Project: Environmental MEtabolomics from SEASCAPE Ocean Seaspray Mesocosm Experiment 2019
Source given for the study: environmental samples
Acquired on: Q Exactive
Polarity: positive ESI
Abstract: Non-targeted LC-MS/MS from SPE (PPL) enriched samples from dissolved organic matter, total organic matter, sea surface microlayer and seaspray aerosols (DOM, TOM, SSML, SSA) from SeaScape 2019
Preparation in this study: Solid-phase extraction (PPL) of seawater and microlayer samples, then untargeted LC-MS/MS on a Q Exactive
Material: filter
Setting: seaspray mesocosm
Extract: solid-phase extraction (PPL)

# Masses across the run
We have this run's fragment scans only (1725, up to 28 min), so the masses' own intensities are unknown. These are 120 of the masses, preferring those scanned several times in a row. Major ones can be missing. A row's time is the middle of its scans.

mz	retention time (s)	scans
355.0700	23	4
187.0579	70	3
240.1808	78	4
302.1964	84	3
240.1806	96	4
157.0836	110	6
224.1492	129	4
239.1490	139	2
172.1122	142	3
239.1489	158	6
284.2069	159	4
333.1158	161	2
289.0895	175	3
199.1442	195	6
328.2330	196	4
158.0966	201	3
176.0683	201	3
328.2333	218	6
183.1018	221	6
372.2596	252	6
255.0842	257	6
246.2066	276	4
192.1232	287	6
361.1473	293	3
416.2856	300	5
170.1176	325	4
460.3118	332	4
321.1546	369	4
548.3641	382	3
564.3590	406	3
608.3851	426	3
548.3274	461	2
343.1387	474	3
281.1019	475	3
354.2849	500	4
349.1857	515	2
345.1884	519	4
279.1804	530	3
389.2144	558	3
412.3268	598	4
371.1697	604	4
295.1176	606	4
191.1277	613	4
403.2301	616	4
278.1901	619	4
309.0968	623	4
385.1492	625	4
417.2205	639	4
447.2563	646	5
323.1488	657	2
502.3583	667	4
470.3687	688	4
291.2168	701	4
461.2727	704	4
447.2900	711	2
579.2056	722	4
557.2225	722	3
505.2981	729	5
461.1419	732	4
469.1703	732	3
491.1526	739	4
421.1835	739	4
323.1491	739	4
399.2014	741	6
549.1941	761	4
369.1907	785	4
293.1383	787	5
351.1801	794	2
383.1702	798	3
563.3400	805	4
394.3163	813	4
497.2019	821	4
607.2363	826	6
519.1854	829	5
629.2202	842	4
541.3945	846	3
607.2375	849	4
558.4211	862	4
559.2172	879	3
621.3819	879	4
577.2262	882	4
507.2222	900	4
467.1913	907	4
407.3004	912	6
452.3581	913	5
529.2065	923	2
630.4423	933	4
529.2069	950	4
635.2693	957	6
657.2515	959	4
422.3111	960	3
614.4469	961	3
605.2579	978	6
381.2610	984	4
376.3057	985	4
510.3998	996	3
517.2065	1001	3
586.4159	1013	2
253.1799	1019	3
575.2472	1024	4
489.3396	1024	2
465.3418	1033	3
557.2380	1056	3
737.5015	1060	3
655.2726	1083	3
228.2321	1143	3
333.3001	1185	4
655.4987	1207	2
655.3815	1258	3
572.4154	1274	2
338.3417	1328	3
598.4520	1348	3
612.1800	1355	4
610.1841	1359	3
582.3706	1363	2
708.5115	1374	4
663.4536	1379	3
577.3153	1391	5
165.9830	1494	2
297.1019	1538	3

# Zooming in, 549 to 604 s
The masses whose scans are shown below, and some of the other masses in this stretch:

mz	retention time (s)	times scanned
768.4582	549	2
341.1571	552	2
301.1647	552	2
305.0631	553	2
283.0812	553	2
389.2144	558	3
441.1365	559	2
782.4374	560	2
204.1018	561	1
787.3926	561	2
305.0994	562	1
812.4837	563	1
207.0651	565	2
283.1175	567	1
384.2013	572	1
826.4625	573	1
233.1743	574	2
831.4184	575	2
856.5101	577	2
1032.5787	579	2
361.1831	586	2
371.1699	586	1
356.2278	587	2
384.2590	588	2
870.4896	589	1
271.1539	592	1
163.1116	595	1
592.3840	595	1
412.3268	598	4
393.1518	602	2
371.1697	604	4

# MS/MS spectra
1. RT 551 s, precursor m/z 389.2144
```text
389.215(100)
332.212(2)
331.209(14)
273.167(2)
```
Likely formula C17H34O8 ([M+Na]+, ion C17H34NaO8+). Confidence 0.99.
Peak formulas, by exact mass: 273.167: C12H26NaO5+ loss of C5H8O3; 331.209: C15H32NaO6+ loss of C2H2O2; 389.215: C17H34NaO8+ (precursor)
Chance of each structure for C17H34O8 [M+Na]+: 0.09 CC(O)COC(C)COC(C)COC(C)COC(C)COCC(=O)O (in silico); 0.07 CC(CO)OCC(C)OCC(C)OCC(C)OCC(C)OCC(=O)O (in silico); 0.84 not listed

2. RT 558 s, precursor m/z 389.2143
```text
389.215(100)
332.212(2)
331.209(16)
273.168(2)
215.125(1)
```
Likely formula C17H34O8 ([M+Na]+, ion C17H34NaO8+). Confidence 0.99.
Peak formulas, by exact mass: 273.168: C12H26NaO5+ loss of C5H8O3; 331.209: C15H32NaO6+ loss of C2H2O2; 389.215: C17H34NaO8+ (precursor)
Chance of each structure for C17H34O8 [M+Na]+: 0.09 CC(O)COC(C)COC(C)COC(C)COC(C)COCC(=O)O (in silico); 0.07 CC(CO)OCC(C)OCC(C)OCC(C)OCC(C)OCC(=O)O (in silico); 0.84 not listed

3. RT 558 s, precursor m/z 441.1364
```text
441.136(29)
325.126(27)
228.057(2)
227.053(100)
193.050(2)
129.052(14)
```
Likely formula C18H26O11 ([M+Na]+, ion C18H26NaO11+). Confidence 0.99. Class: Carboxylic acids and derivatives.
Peak formulas, by exact mass: 129.052: C4H10NaO3+; 227.053: C8H12NaO6+; 325.126: C14H22NaO7+ loss of C4H4O4; 441.136: C18H26NaO11+ (precursor)

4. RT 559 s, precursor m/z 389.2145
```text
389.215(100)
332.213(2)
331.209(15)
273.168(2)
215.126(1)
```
Likely formula C17H34O8 ([M+Na]+, ion C17H34NaO8+). Confidence 0.99.
Peak formulas, by exact mass: 273.168: C12H26NaO5+ loss of C5H8O3; 331.209: C15H32NaO6+ loss of C2H2O2; 389.215: C17H34NaO8+ (precursor)
Chance of each structure for C17H34O8 [M+Na]+: 0.09 CC(O)COC(C)COC(C)COC(C)COC(C)COCC(=O)O (in silico); 0.07 CC(CO)OCC(C)OCC(C)OCC(C)OCC(C)OCC(=O)O (in silico); 0.84 not listed

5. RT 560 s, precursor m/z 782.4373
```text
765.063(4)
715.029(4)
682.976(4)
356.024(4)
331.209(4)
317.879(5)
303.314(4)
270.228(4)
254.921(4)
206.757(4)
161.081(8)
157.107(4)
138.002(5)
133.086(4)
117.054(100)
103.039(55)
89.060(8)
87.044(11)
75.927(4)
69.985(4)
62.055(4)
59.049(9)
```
Tentatively COC(=O)COCCOCCOCCOCCOCCOCCOCCOCCOCCOCCOCCOCCOCCOCCOCC(=O)O (C33H64O19, [M+NH4]+). Confidence 0.63. Class: Carboxylic acids and derivatives.
Peak formulas, by exact mass: 59.049: C3H7O+; 87.044: C4H7O2+; 89.060: C4H9O2+; 103.039: C4H7O3+; 117.054: C5H9O3+; 133.086: C6H13O3+; 161.081: C7H13O4+; 356.024: C13H10NO11+
Chance of each structure for C33H64O19 [M+NH4]+: 0.63 COC(=O)COCCOCCOCCOCCOCCOCCOCCOCCOCCOCCOCCOCCOCCOCCOCC(=O)O; 0.37 not listed

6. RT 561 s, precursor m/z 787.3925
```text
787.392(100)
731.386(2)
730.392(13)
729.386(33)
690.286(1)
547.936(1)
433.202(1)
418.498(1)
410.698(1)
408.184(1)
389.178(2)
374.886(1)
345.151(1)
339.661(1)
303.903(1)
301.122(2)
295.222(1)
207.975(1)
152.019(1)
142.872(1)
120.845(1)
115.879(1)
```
Appears at about the same time as scan 5, and the two masses fit one molecule, C33H64O19, as [M+NH4]+ there and [M+Na]+ here. Tentatively COC(=O)COCCOCCOCCOCCOCCOCCOCCOCCOCCOCCOCCOCCOCCOCCOCC(=O)O (C33H64O19, [M+Na]+). Confidence 0.60. Class: Carboxylic acids and derivatives. Another ion of the same compound would help confirm this.
Peak formulas, by exact mass: 301.122: C21H17O2+; 389.178: C16H30NaO9+; 729.386: C31H62NaO17+ loss of C2H2O2; 787.392: C33H64NaO19+ (precursor)

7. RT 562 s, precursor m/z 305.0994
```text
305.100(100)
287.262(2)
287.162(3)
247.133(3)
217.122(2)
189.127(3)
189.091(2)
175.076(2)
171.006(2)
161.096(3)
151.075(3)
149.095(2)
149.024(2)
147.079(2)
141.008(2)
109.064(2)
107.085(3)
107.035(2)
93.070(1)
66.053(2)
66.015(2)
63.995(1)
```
Ion formula probably C14H18NaO6+. This scan alone may not settle the call. Confidence 0.87.
Peak formulas, by exact mass: 63.995: C4O+•; 93.070: C7H9+; 107.035: C3H7O4+ loss of C11H11NaO2; 107.085: C8H11+ loss of C6H7NaO6; 109.064: C7H9O+ loss of C7H9NaO5; 147.079: C10H11O+ loss of C4H7NaO5; 149.024: C8H5O3+ loss of C6H13NaO3; 149.095: C10H13O+ loss of C4H5NaO5; 151.075: C9H11O2+ loss of C5H7NaO4; 161.096: C11H13O+ loss of C3H5NaO5; 175.076: C11H11O2+ loss of C3H7NaO4; 189.091: C12H13O2+ loss of C2H5NaO4; 305.100: C14H18NaO6+ (precursor)

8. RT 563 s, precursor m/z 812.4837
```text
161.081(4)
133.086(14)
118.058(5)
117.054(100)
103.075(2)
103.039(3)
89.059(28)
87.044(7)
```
Tentatively COC(=O)COCCOCCOCCOCCOCCOCCOCCOCCOCCOCCOCCOCCOCCOCCOCCOCCO (C35H70O19, [M+NH4]+). Confidence 0.64. Class: Carboxylic acids and derivatives.
Peak formulas, by exact mass: 87.044: C4H7O2+; 89.059: C4H9O2+; 117.054: C5H9O3+; 133.086: C6H13O3+; 161.081: C7H13O4+
Chance of each structure for C35H70O19 [M+NH4]+: 0.64 COC(=O)COCCOCCOCCOCCOCCOCCOCCOCCOCCOCCOCCOCCOCCOCCOCCOCCO; 0.04 O=C(O)CCOCCOCCOCCOCCOCCOCCOCCOCCOCCOCCOCCOCCOCCOCCOCCOCCO; 0.32 not listed

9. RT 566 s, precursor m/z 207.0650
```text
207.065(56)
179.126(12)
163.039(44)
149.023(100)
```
Ion formula C11H11O4+; adduct and structure open. Confidence 0.99.
Peak formulas, by exact mass: 149.023: C8H5O3+ loss of C3H6O; 163.039: C9H7O3+ loss of C2H4O; 207.065: C11H11O4+ (precursor)

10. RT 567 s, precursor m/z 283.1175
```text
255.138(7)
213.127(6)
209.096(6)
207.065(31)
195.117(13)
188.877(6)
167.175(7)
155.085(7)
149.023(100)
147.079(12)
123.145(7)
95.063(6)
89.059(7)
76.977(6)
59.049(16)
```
Likely formula C14H18O6 ([M+H]+, ion C14H19O6+). Confidence 0.81. Class: Benzene and substituted derivatives. This scan alone may not settle the call.
Peak formulas, by exact mass: 59.049: C3H7O+; 89.059: C4H9O2+ loss of C10H10O4; 149.023: C8H5O3+ loss of C6H14O3; 155.085: C12H11+; 207.065: C11H11O4+ loss of C3H8O2
Chance of each structure for C14H18O6 [M+H]+: 0.13 Bis(2-methoxyethyl) phthalate, COCCOC(=O)c1ccccc1C(=O)OCCOC; 0.05 bis(3-hydroxypropyl) benzene-1,4-dicarboxylate, O=C(OCCCO)c1ccc(C(=O)OCCCO)cc1; 0.03 bis(2-hydroxypropyl) benzene-1,2-dicarboxylate, CC(O)COC(=O)c1ccccc1C(=O)OCC(C)O; 0.03 bis(3-hydroxypropyl) benzene-1,3-dicarboxylate, O=C(OCCCO)c1cccc(C(=O)OCCCO)c1; 0.76 not listed

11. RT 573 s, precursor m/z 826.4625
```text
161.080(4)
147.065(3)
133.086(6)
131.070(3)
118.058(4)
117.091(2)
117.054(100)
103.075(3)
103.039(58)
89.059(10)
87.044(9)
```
Tentatively COC(=O)COCCOCCOCCOCCOCCOCCOCCOCCOCCOCCOCCOCCOCCOCCOCCOCC(=O)O (C35H68O20, [M+NH4]+). Confidence 0.52. Class: Carboxylic acids and derivatives.
Peak formulas, by exact mass: 87.044: C4H7O2+; 89.059: C4H9O2+; 103.039: C4H7O3+; 117.054: C5H9O3+; 133.086: C6H13O3+; 161.080: C7H13O4+
Chance of each structure for C35H68O20 [M+NH4]+: 0.52 COC(=O)COCCOCCOCCOCCOCCOCCOCCOCCOCCOCCOCCOCCOCCOCCOCCOCC(=O)O; 0.48 not listed

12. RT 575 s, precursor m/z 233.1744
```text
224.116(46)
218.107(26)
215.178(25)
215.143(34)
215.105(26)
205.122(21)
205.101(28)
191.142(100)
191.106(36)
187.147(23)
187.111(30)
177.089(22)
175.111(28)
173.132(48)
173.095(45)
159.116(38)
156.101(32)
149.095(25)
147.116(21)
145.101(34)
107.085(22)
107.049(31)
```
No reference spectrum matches. Formula: undetermined.

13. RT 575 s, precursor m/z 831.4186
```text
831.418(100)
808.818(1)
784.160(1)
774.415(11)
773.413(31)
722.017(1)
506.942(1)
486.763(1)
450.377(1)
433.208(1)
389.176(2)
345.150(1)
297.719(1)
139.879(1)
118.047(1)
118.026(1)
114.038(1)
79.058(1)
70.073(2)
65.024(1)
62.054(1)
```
Appears at about the same time as scan 11, and the two masses fit one molecule, C35H68O20, as [M+NH4]+ there and [M+Na]+ here. The ion is then C35H68NaO20+.
Peak formulas, by exact mass: 773.413: C33H66NaO18+ loss of C2H2O2; 831.418: C35H68NaO20+ (precursor)

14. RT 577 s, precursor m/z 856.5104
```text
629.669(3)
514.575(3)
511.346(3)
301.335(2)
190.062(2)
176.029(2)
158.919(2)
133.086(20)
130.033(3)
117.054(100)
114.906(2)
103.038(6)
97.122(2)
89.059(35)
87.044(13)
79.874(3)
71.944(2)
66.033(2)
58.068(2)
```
Tentatively COC(=O)COCCOCCOCCOCCOCCOCCOCCOCCOCCOCCOCCOCCOCCOCCOCCOCCOCCO (C37H74O20, [M+NH4]+). Confidence 0.50. Class: Carboxylic acids and derivatives.
Peak formulas, by exact mass: 87.044: C4H7O2+; 89.059: C4H9O2+; 103.038: C4H7O3+; 117.054: C5H9O3+; 133.086: C6H13O3+
Chance of each structure for C37H74O20 [M+NH4]+: 0.50 COC(=O)COCCOCCOCCOCCOCCOCCOCCOCCOCCOCCOCCOCCOCCOCCOCCOCCOCCO; 0.07 O=C(O)CCOCCOCCOCCOCCOCCOCCOCCOCCOCCOCCOCCOCCOCCOCCOCCOCCOCCO; 0.43 not listed

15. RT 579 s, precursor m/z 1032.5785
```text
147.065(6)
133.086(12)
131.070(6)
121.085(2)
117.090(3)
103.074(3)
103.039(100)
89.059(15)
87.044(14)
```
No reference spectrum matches. Formula: undetermined. By mass alone: 147.065 C6H11O4+, 133.086 C6H13O3+, 131.070 C6H11O3+, 103.039 C4H7O3+, 89.059 C4H9O2+, 87.044 C4H7O2+. Commonly read as 89.059 (polyethylene glycol unit), though other structures fit.

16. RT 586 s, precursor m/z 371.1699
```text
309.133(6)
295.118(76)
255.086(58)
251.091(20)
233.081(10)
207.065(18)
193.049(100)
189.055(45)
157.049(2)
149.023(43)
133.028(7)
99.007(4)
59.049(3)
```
Ion formula C18H27O8+; adduct and structure open. Confidence 0.97. Class: Benzene and substituted derivatives.
Peak formulas, by exact mass: 99.007: C4H3O3+; 133.028: C8H5O2+; 149.023: C8H5O3+; 189.055: C11H9O3+; 193.049: C10H9O4+ loss of C8H18O4; 207.065: C11H11O4+ loss of C7H16O4; 251.091: C13H15O5+ loss of C5H12O3; 255.086: C12H15O6+ loss of C6H12O2; 295.118: C15H19O6+ loss of C3H8O2; 309.133: C16H21O6+ loss of C2H6O2

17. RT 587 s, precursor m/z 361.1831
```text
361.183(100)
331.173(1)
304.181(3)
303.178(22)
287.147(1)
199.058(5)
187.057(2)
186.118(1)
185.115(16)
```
Likely formula C15H30O8 ([M+Na]+, ion C15H30NaO8+). Confidence 0.95.
Peak formulas, by exact mass: 185.115: C8H18NaO3+ loss of C7H12O5; 187.057: C6H12NaO5+ loss of C9H18O3; 199.058: C7H12NaO5+ loss of C8H18O3; 303.178: C13H28NaO6+ loss of C2H2O2; 331.173: C14H28NaO7+ loss of CH2O; 361.183: C15H30NaO8+ (precursor)

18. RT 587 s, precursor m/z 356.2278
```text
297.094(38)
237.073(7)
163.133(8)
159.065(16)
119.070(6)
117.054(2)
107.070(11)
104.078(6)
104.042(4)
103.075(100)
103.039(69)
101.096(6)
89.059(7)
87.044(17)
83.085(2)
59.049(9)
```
Appears at about the same time as scan 17, and the two masses fit one molecule, C15H30O8, as [M+Na]+ there and [M+NH4]+ here. The ion is then C15H34NO8+.
Peak formulas, by exact mass: 59.049: C3H7O+; 87.044: C4H7O2+; 89.059: C4H9O2+; 101.096: C6H13O+; 103.039: C4H7O3+; 103.075: C5H11O2+; 107.070: C4H11O3+; 119.070: C5H11O3+; 159.065: C7H11O4+; 163.133: C8H19O3+ loss of C7H15NO5

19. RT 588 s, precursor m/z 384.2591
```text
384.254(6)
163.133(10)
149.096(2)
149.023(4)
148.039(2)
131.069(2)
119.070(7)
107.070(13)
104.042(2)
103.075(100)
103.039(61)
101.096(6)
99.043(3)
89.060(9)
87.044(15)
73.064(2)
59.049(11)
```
Likely formula C17H34O8 ([M+NH4]+, ion C17H38NO8+). Confidence 0.98.
Peak formulas, by exact mass: 59.049: C3H7O+; 87.044: C4H7O2+; 89.060: C4H9O2+; 101.096: C6H13O+; 103.039: C4H7O3+; 103.075: C5H11O2+; 107.070: C4H11O3+; 119.070: C5H11O3+; 163.133: C8H19O3+

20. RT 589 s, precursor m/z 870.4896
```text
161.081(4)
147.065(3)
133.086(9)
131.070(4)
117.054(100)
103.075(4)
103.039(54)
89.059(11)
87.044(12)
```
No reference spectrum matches. Formula: undetermined. By mass alone: 133.086 C6H13O3+, 117.054 C5H9O3+, 103.039 C4H7O3+, 89.059 C4H9O2+, 87.044 C4H7O2+.

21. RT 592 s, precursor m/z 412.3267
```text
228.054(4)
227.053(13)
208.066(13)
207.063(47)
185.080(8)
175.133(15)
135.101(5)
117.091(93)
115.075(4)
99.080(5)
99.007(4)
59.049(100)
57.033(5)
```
Likely formula C20H42O7 ([M+NH4]+, ion C20H46NO7+). Confidence 0.96. Class: Organooxygen compounds.
Peak formulas, by exact mass: 57.033: C3H5O+; 59.049: C3H7O+; 99.080: C6H11O+; 117.091: C6H13O2+; 135.101: C6H15O3+; 175.133: C9H19O3+; 185.080: C9H13O4+
Chance of each structure for C20H42O7 [M+NH4]+: 0.24 CCOC(C)COC(C)COC(C)COC(C)COC(C)COC(C)CO; 0.20 CCOCC(C)OCC(C)OCC(C)OCC(C)OCC(C)OCC(C)O; 0.56 not listed

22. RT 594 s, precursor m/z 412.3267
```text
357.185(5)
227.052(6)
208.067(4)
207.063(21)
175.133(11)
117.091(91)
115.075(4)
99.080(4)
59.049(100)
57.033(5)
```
Likely formula C20H42O7 ([M+NH4]+, ion C20H46NO7+). Confidence 0.98. Class: Organooxygen compounds.
Peak formulas, by exact mass: 57.033: C3H5O+; 59.049: C3H7O+; 115.075: C6H11O2+; 117.091: C6H13O2+; 175.133: C9H19O3+
Chance of each structure for C20H42O7 [M+NH4]+: 0.24 CCOC(C)COC(C)COC(C)COC(C)COC(C)COC(C)CO; 0.20 CCOCC(C)OCC(C)OCC(C)OCC(C)OCC(C)OCC(C)O; 0.56 not listed

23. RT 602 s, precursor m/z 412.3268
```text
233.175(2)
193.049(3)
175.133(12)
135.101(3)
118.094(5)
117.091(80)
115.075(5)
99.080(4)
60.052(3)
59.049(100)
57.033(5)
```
Likely formula C20H42O7 ([M+NH4]+, ion C20H46NO7+). Confidence 0.99.
Peak formulas, by exact mass: 57.033: C3H5O+; 59.049: C3H7O+; 115.075: C6H11O2+; 117.091: C6H13O2+; 175.133: C9H19O3+
Chance of each structure for C20H42O7 [M+NH4]+: 0.24 CCOC(C)COC(C)COC(C)COC(C)COC(C)COC(C)CO; 0.20 CCOCC(C)OCC(C)OCC(C)OCC(C)OCC(C)OCC(C)O; 0.56 not listed

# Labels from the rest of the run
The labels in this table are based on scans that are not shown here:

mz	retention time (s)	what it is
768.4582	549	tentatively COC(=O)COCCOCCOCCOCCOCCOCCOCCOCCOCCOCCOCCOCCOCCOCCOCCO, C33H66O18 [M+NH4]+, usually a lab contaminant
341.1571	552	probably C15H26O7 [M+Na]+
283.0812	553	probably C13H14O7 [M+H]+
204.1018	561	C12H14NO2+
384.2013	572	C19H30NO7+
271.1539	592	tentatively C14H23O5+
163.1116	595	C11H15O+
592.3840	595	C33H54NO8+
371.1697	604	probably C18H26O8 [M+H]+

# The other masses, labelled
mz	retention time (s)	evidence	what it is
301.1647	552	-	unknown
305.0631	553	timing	probably [M+Na]+ of the molecule that gives 283.0812 (C13H14O7)
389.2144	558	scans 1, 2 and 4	probably C17H34O8 [M+Na]+
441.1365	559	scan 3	probably C18H26O11 [M+Na]+
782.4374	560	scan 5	tentatively COC(=O)COCCOCCOCCOCCOCCOCCOCCOCCOCCOCCOCCOCCOCCOCCOCC(=O)O, C33H64O19 [M+NH4]+, usually a lab contaminant
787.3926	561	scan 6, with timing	probably [M+Na]+ of the molecule that gives 782.4374 (C33H64O19), usually a lab contaminant
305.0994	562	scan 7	tentatively C14H18NaO6+
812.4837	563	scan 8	tentatively COC(=O)COCCOCCOCCOCCOCCOCCOCCOCCOCCOCCOCCOCCOCCOCCOCCOCCO, C35H70O19 [M+NH4]+, usually a lab contaminant
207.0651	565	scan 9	C11H11O4+
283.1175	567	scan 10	probably C14H18O6 [M+H]+
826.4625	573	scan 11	tentatively COC(=O)COCCOCCOCCOCCOCCOCCOCCOCCOCCOCCOCCOCCOCCOCCOCCOCC(=O)O, C35H68O20 [M+NH4]+, usually a lab contaminant
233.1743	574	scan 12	unknown
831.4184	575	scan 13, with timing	probably [M+Na]+ of the molecule that gives 826.4625 (C35H68O20), usually a lab contaminant
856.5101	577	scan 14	tentatively COC(=O)COCCOCCOCCOCCOCCOCCOCCOCCOCCOCCOCCOCCOCCOCCOCCOCCOCCO, C37H74O20 [M+NH4]+, usually a lab contaminant
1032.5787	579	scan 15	unknown
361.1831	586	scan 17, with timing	probably [M+Na]+ of the molecule that gives 356.2278 (C15H30O8)
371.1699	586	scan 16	C18H27O8+
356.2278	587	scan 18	probably C15H30O8 [M+NH4]+
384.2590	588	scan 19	probably C17H34O8 [M+NH4]+
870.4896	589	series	likely a PEG-type polymer or detergent, in a series with steps of C2H4O
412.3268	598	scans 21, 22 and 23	probably C20H42O7 [M+NH4]+
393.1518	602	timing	probably [M+Na]+ of the molecule that gives 371.1697 (C18H26O8)

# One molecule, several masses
- At 553 s, 2 masses probably come from one molecule, C13H14O7: 283.0812 [M+H]+ and 305.0631 [M+Na]+.
- At 560 s, 2 masses probably come from one molecule, tentatively COC(=O)COCCOCCOCCOCCOCCOCCOCCOCCOCCOCCOCCOCCOCCOCCOCC(=O)O (C33H64O19), usually a lab contaminant: 782.4374 [M+NH4]+ and 787.3926 [M+Na]+.
- At 573 s, 2 masses probably come from one molecule, tentatively COC(=O)COCCOCCOCCOCCOCCOCCOCCOCCOCCOCCOCCOCCOCCOCCOCCOCC(=O)O (C35H68O20), usually a lab contaminant: 826.4625 [M+NH4]+ and 831.4184 [M+Na]+.
- At 587 s, 2 masses probably come from one molecule, C15H30O8: 356.2278 [M+NH4]+ and 361.1831 [M+Na]+.
- At 604 s, 2 masses probably come from one molecule, C18H26O8: 371.1697 [M+H]+ and 393.1518 [M+Na]+.